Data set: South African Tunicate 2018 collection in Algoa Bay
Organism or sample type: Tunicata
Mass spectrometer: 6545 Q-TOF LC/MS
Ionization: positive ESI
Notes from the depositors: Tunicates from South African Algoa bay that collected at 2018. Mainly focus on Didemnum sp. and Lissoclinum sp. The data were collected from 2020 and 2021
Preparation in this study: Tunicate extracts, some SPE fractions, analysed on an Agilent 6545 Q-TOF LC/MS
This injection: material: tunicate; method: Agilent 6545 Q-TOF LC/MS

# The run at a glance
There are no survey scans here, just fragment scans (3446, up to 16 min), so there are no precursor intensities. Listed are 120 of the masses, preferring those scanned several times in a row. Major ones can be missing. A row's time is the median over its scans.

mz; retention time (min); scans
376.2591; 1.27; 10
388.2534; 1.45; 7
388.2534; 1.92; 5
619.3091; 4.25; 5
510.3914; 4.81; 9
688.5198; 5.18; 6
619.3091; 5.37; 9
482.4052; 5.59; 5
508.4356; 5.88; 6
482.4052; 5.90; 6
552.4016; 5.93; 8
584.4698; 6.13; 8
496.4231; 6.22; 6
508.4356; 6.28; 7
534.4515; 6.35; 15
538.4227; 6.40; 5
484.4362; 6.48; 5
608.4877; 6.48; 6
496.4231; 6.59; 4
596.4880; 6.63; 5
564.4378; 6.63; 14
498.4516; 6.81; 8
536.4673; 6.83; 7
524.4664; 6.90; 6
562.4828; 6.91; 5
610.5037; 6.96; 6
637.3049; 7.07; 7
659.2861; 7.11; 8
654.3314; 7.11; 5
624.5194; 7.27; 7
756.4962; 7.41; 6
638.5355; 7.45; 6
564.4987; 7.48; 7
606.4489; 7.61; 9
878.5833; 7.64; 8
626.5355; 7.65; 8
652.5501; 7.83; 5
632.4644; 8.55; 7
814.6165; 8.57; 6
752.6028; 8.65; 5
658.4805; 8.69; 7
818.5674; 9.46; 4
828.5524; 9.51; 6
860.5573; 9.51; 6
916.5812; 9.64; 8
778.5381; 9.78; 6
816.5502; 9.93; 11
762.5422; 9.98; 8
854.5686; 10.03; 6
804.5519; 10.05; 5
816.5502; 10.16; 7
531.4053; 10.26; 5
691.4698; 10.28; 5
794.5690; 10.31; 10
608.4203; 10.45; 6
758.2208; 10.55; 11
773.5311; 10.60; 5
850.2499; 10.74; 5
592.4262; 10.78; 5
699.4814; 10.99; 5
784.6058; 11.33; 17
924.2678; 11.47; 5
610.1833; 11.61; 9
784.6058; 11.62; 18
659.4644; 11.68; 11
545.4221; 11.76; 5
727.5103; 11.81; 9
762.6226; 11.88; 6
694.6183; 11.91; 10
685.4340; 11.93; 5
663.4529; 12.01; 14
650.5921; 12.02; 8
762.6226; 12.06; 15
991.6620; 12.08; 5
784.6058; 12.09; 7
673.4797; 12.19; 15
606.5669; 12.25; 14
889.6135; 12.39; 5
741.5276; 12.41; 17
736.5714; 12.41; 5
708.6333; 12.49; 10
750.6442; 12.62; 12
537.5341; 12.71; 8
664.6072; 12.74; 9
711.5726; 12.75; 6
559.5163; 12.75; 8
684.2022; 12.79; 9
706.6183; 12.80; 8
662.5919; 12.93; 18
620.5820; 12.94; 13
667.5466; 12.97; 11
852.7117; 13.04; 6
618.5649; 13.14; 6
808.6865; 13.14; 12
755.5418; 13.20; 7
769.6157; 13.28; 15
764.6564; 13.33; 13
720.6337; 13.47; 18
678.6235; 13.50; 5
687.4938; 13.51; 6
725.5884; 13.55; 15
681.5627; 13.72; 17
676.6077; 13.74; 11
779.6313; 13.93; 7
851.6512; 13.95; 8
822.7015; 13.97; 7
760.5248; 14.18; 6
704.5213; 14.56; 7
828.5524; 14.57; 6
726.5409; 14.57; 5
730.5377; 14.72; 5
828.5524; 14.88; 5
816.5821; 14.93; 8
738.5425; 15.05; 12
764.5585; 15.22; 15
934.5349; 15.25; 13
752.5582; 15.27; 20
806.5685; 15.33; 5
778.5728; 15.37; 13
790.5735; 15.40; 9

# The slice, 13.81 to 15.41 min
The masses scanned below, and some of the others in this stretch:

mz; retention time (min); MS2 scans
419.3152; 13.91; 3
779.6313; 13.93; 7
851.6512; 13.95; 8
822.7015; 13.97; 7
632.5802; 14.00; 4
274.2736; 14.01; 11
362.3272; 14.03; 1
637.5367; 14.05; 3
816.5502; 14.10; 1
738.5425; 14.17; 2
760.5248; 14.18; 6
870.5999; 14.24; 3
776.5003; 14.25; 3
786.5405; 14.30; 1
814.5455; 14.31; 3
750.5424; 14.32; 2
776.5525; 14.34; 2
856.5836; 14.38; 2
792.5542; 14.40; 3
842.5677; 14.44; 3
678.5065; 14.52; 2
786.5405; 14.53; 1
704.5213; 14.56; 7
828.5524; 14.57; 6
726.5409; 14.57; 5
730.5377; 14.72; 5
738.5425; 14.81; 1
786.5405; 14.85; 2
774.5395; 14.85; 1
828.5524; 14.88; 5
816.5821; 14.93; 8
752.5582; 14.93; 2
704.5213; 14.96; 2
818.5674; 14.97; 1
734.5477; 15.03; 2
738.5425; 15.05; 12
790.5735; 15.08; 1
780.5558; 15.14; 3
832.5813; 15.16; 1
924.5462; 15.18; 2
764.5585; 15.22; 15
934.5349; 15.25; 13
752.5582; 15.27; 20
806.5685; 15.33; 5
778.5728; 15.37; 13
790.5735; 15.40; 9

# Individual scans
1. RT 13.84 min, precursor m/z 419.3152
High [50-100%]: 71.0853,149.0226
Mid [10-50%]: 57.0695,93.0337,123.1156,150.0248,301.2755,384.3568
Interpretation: Fragments with one fitting formula: 93.0337 C6H5O+, 71.0853 C5H11+, 57.0695 C4H9+.

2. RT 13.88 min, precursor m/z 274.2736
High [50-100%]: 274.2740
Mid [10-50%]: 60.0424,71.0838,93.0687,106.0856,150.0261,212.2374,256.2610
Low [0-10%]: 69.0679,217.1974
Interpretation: C16H36NO2+; most likely C16H35NO2 as [M+H]+. No structure assigned.

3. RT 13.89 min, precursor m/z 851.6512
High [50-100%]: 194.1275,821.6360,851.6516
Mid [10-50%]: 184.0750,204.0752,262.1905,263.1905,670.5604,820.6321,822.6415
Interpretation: No confident match or formula.

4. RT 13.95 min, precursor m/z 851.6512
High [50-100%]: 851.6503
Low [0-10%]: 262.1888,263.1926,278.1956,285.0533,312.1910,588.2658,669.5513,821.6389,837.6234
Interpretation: Losses from the precursor: CH2O to 821.6389.

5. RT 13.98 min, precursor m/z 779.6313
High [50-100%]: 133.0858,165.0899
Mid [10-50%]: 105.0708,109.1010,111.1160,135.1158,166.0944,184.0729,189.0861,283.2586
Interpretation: Fragments with one fitting formula: 135.1158 C10H15+, 111.1160 C8H15+, 109.1010 C8H13+.

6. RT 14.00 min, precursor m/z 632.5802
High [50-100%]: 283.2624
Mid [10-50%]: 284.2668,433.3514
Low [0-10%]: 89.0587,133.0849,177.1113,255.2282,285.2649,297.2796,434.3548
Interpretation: Best ion formula, uncertain: C37H78NO6+.
Candidates for C37H74O6 [M+NH4]+, with the chance of each: CCCCCCCCCCCCCCCC(=O)OCCOCCOCCOCCOCCCCCCCCCCCCC (0.27) | none of these (0.73)
Fragment ions: 283.2624 C18H35O2+ | 433.3514 C24H49O6+

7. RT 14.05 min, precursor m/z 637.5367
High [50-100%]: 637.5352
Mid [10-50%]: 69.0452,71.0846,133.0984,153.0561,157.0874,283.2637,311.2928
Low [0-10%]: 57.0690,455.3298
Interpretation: Fragments with one fitting formula: 71.0846 C5H11+, 69.0452 C3H5N2+, 57.0690 C4H9+.

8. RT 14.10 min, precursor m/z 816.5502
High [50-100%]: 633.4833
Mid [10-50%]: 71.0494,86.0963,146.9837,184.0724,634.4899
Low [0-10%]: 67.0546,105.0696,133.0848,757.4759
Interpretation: Best ion formula, uncertain: C45H80NNaO8P+.
Fragment ions: 67.0546 C5H7+ | 71.0494 C4H7O+ | 86.0963 C5H12N+ | 105.0696 C8H9+ | 146.9837 C4H4O4P+ | 634.4899 C36H70NNaO4P+ | 757.4759 C42H71NaO8P+

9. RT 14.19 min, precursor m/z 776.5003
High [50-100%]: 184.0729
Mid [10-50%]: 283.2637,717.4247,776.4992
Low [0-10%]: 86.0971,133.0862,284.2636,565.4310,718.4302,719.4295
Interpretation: Losses from the precursor: C3H9N to 717.4247. Fragments with one fitting formula: 133.0862 C6H13O3+, 86.0971 C5H12N+.

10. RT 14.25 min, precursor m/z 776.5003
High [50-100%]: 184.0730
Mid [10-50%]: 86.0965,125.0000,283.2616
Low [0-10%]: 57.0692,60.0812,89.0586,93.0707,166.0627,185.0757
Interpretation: Probably PC O-34:5, C42H76NO7P, as [M+K]+. This ion alone may not settle the call.
Fragment ions: 57.0692 C4H9+ | 60.0812 C3H10N+ | 86.0965 C5H12N+ | 93.0707 C7H9+ | 283.2616 C18H35O2+

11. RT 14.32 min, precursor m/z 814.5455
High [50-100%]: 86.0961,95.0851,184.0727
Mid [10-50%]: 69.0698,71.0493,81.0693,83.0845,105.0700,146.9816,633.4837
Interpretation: Fragments with one fitting formula: 105.0700 C8H9+, 95.0851 C7H11+, 86.0961 C5H12N+, 81.0693 C6H9+, 71.0493 C4H7O+, 69.0698 C5H9+.

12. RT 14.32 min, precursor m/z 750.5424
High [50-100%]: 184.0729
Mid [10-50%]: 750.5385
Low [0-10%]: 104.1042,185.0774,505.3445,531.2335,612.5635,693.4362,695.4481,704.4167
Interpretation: Best ion formula, uncertain: C43H77NO7P+. Class: Glycerophospholipids.

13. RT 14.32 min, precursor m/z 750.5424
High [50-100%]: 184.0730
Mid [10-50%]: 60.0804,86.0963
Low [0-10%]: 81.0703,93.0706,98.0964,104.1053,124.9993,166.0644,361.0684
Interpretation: Best ion formula, uncertain: C43H77NO7P+.
Fragment ions: 60.0804 C3H10N+ | 86.0963 C5H12N+ | 98.0964 C6H12N+ | 124.9993 C2H6O4P+

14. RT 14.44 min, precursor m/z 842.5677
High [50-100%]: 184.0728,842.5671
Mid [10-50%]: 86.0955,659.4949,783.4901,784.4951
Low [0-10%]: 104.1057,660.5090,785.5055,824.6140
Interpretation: Best ion formula, uncertain: C47H82NNaO8P+. Class: Glycerophospholipids.
Fragment ions: 86.0955 C5H12N+ | 783.4901 C44H73NaO8P+ | 785.5055 C44H75NaO8P+ | 842.5671 precursor

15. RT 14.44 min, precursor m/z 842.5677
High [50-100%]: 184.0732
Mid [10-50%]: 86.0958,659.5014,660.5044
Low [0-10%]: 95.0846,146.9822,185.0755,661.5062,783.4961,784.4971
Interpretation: Best ion formula, uncertain: C47H82NNaO8P+. Class: Glycerophospholipids.
Fragment ions: 86.0958 C5H12N+ | 95.0846 C7H11+ | 146.9822 C2H5NaO4P+ | 783.4961 C44H73NaO8P+

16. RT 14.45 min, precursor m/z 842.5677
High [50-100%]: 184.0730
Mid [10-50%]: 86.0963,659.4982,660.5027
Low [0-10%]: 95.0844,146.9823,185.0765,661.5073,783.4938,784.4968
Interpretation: Best ion formula, uncertain: C47H82NNaO8P+. Class: Glycerophospholipids.
Fragment ions: 86.0963 C5H12N+ | 783.4938 C44H73NaO8P+

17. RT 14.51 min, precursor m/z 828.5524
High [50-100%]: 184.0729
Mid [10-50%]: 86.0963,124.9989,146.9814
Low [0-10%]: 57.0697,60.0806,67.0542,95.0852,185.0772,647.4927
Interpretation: Probably PC 40:9, C48H78NO8P, as [M+H]+.
Fragment ions: 60.0806 C3H10N+ | 86.0963 C5H12N+ | 95.0852 C7H11+ | 124.9989 C2H6O4P+

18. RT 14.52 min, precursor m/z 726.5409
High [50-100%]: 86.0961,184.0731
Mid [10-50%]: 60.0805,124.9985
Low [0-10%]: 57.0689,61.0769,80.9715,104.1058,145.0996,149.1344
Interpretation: Best ion formula, uncertain: C41H77NO7P+. This scan alone may not settle the call.
Fragment ions: 57.0689 C4H9+ | 60.0805 C3H10N+ | 86.0961 C5H12N+

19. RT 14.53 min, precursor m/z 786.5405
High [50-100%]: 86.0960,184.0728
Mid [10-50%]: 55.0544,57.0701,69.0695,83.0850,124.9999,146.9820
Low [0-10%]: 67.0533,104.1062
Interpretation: Fragments with one fitting formula: 104.1062 C5H14NO+, 86.0960 C5H12N+, 83.0850 C6H11+, 69.0695 C5H9+, 67.0533 C5H7+, 57.0701 C4H9+, 55.0544 C4H7+.

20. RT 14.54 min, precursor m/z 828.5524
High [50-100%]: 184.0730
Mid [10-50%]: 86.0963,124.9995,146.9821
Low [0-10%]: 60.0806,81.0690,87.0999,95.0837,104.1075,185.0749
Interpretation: Best ion formula, uncertain: C46H80NNaO8P+. Class: Glycerophospholipids.
Fragment ions: 60.0806 C3H10N+ | 81.0690 C6H9+ | 86.0963 C5H12N+ | 104.1075 C5H14NO+ | 146.9821 C2H5NaO4P+

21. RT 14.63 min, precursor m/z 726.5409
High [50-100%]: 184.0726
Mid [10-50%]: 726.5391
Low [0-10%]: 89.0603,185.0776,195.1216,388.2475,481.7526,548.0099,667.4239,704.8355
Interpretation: Best ion formula, uncertain: C41H77NO7P+. Class: Glycerophospholipids.

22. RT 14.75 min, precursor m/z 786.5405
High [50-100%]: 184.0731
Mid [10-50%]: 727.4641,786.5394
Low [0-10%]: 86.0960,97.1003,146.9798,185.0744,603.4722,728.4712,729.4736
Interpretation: Best ion formula, uncertain: C44H78NNaO7P+. This ion alone may not settle the call.
Fragment ions: 86.0960 C5H12N+ | 727.4641 C41H69NaO7P+ | 786.5394 precursor

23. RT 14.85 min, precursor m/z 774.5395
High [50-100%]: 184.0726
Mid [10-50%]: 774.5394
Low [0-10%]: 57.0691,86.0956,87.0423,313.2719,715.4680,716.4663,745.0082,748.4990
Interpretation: Best ion formula, uncertain: C45H77NO7P+. This scan alone may not settle the call.
Fragment ions: 57.0691 C4H9+ | 86.0956 C5H12N+ | 313.2719 C19H37O3+ | 715.4680 C42H68O7P+ | 716.4663 C41H67NO7P+ | 774.5394 precursor

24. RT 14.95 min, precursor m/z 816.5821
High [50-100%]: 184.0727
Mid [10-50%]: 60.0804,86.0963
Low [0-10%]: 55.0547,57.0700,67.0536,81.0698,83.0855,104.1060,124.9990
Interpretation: Best ion formula, uncertain: C46H84NNaO7P+. Class: Glycerophospholipids.
Fragment ions: 55.0547 C4H7+ | 57.0700 C4H9+ | 60.0804 C3H10N+ | 67.0536 C5H7+ | 81.0698 C6H9+ | 83.0855 C6H11+ | 86.0963 C5H12N+ | 104.1060 C5H14NO+

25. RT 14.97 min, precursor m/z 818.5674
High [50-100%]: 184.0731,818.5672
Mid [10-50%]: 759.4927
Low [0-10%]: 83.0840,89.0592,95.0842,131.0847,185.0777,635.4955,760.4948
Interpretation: Best ion formula, uncertain: C47H81NO8P+.
Fragment ions: 131.0847 C10H11+ | 759.4927 C44H72O8P+ | 760.4948 C43H71NO8P+ | 818.5672 precursor

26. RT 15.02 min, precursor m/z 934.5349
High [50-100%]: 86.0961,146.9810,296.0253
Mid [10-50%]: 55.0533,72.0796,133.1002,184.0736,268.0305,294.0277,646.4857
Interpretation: Fragments with one fitting formula: 133.1002 C10H13+, 86.0961 C5H12N+, 55.0533 C4H7+.

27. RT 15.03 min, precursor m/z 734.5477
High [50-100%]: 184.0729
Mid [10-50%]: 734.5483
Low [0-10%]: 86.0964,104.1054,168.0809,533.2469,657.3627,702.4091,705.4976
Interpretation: Best ion formula, uncertain: C43H77NO6P+.

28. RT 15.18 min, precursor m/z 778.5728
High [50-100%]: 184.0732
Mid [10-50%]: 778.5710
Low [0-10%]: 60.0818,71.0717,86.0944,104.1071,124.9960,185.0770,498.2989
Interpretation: Best ion formula, uncertain: C45H81NO7P+.

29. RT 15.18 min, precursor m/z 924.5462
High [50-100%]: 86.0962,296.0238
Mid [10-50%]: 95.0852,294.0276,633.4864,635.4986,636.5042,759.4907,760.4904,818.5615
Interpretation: Fragments with one fitting formula: 95.0852 C7H11+, 86.0962 C5H12N+.

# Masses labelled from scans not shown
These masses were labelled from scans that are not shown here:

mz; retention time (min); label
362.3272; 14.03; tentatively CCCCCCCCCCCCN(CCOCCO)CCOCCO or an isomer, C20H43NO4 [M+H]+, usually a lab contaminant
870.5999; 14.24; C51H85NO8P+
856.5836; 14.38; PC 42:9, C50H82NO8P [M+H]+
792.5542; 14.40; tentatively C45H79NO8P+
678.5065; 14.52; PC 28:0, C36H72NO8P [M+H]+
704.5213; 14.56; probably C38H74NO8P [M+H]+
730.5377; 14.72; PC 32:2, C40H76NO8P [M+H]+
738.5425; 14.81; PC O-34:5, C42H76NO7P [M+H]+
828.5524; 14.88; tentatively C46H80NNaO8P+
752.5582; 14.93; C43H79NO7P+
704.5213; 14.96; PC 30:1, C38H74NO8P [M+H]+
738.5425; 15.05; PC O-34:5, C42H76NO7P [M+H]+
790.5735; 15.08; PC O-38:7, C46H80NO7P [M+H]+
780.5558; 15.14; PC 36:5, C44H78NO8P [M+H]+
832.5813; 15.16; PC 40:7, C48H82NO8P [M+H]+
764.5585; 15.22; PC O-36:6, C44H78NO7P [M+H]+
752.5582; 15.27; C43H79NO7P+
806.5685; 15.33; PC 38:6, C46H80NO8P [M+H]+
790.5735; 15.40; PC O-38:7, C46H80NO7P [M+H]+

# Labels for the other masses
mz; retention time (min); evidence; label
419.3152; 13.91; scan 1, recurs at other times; unlabelled (perhaps background, or a peak's tail)
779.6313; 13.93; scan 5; unlabelled
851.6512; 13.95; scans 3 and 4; unlabelled
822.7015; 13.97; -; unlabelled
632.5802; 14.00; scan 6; tentatively C37H78NO6+
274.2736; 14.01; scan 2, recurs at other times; probably C16H35NO2 [M+H]+ (perhaps background, or a peak's tail)
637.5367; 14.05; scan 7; unlabelled
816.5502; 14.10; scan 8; tentatively C45H80NNaO8P+
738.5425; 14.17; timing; probably [M+H]+ of the molecule that gives 776.5003 (likely PC O-34:5)
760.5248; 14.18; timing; probably [M+Na]+ of the molecule that gives 776.5003 (likely PC O-34:5)
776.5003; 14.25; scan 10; likely PC O-34:5, C42H76NO7P [M+K]+
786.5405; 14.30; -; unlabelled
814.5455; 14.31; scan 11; unlabelled
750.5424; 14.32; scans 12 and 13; tentatively C43H77NO7P+
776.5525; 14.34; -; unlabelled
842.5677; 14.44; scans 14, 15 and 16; tentatively C47H82NNaO8P+
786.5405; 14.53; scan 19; unlabelled
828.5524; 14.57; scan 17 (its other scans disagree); likely PC 40:9, C48H78NO8P [M+H]+
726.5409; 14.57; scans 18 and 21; tentatively C41H77NO7P+
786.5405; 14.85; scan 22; tentatively C44H78NNaO7P+
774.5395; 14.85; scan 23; tentatively C45H77NO7P+
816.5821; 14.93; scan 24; tentatively C46H84NNaO7P+
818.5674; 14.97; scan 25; tentatively C47H81NO8P+
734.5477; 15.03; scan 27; tentatively C43H77NO6P+
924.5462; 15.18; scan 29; unlabelled
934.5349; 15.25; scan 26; unlabelled
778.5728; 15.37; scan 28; tentatively C45H81NO7P+

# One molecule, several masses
- At 14.25 min, 3 masses probably come from one molecule, likely PC O-34:5 (C42H76NO7P): 776.5003 [M+K]+, 738.5425 [M+H]+ and 760.5248 [M+Na]+.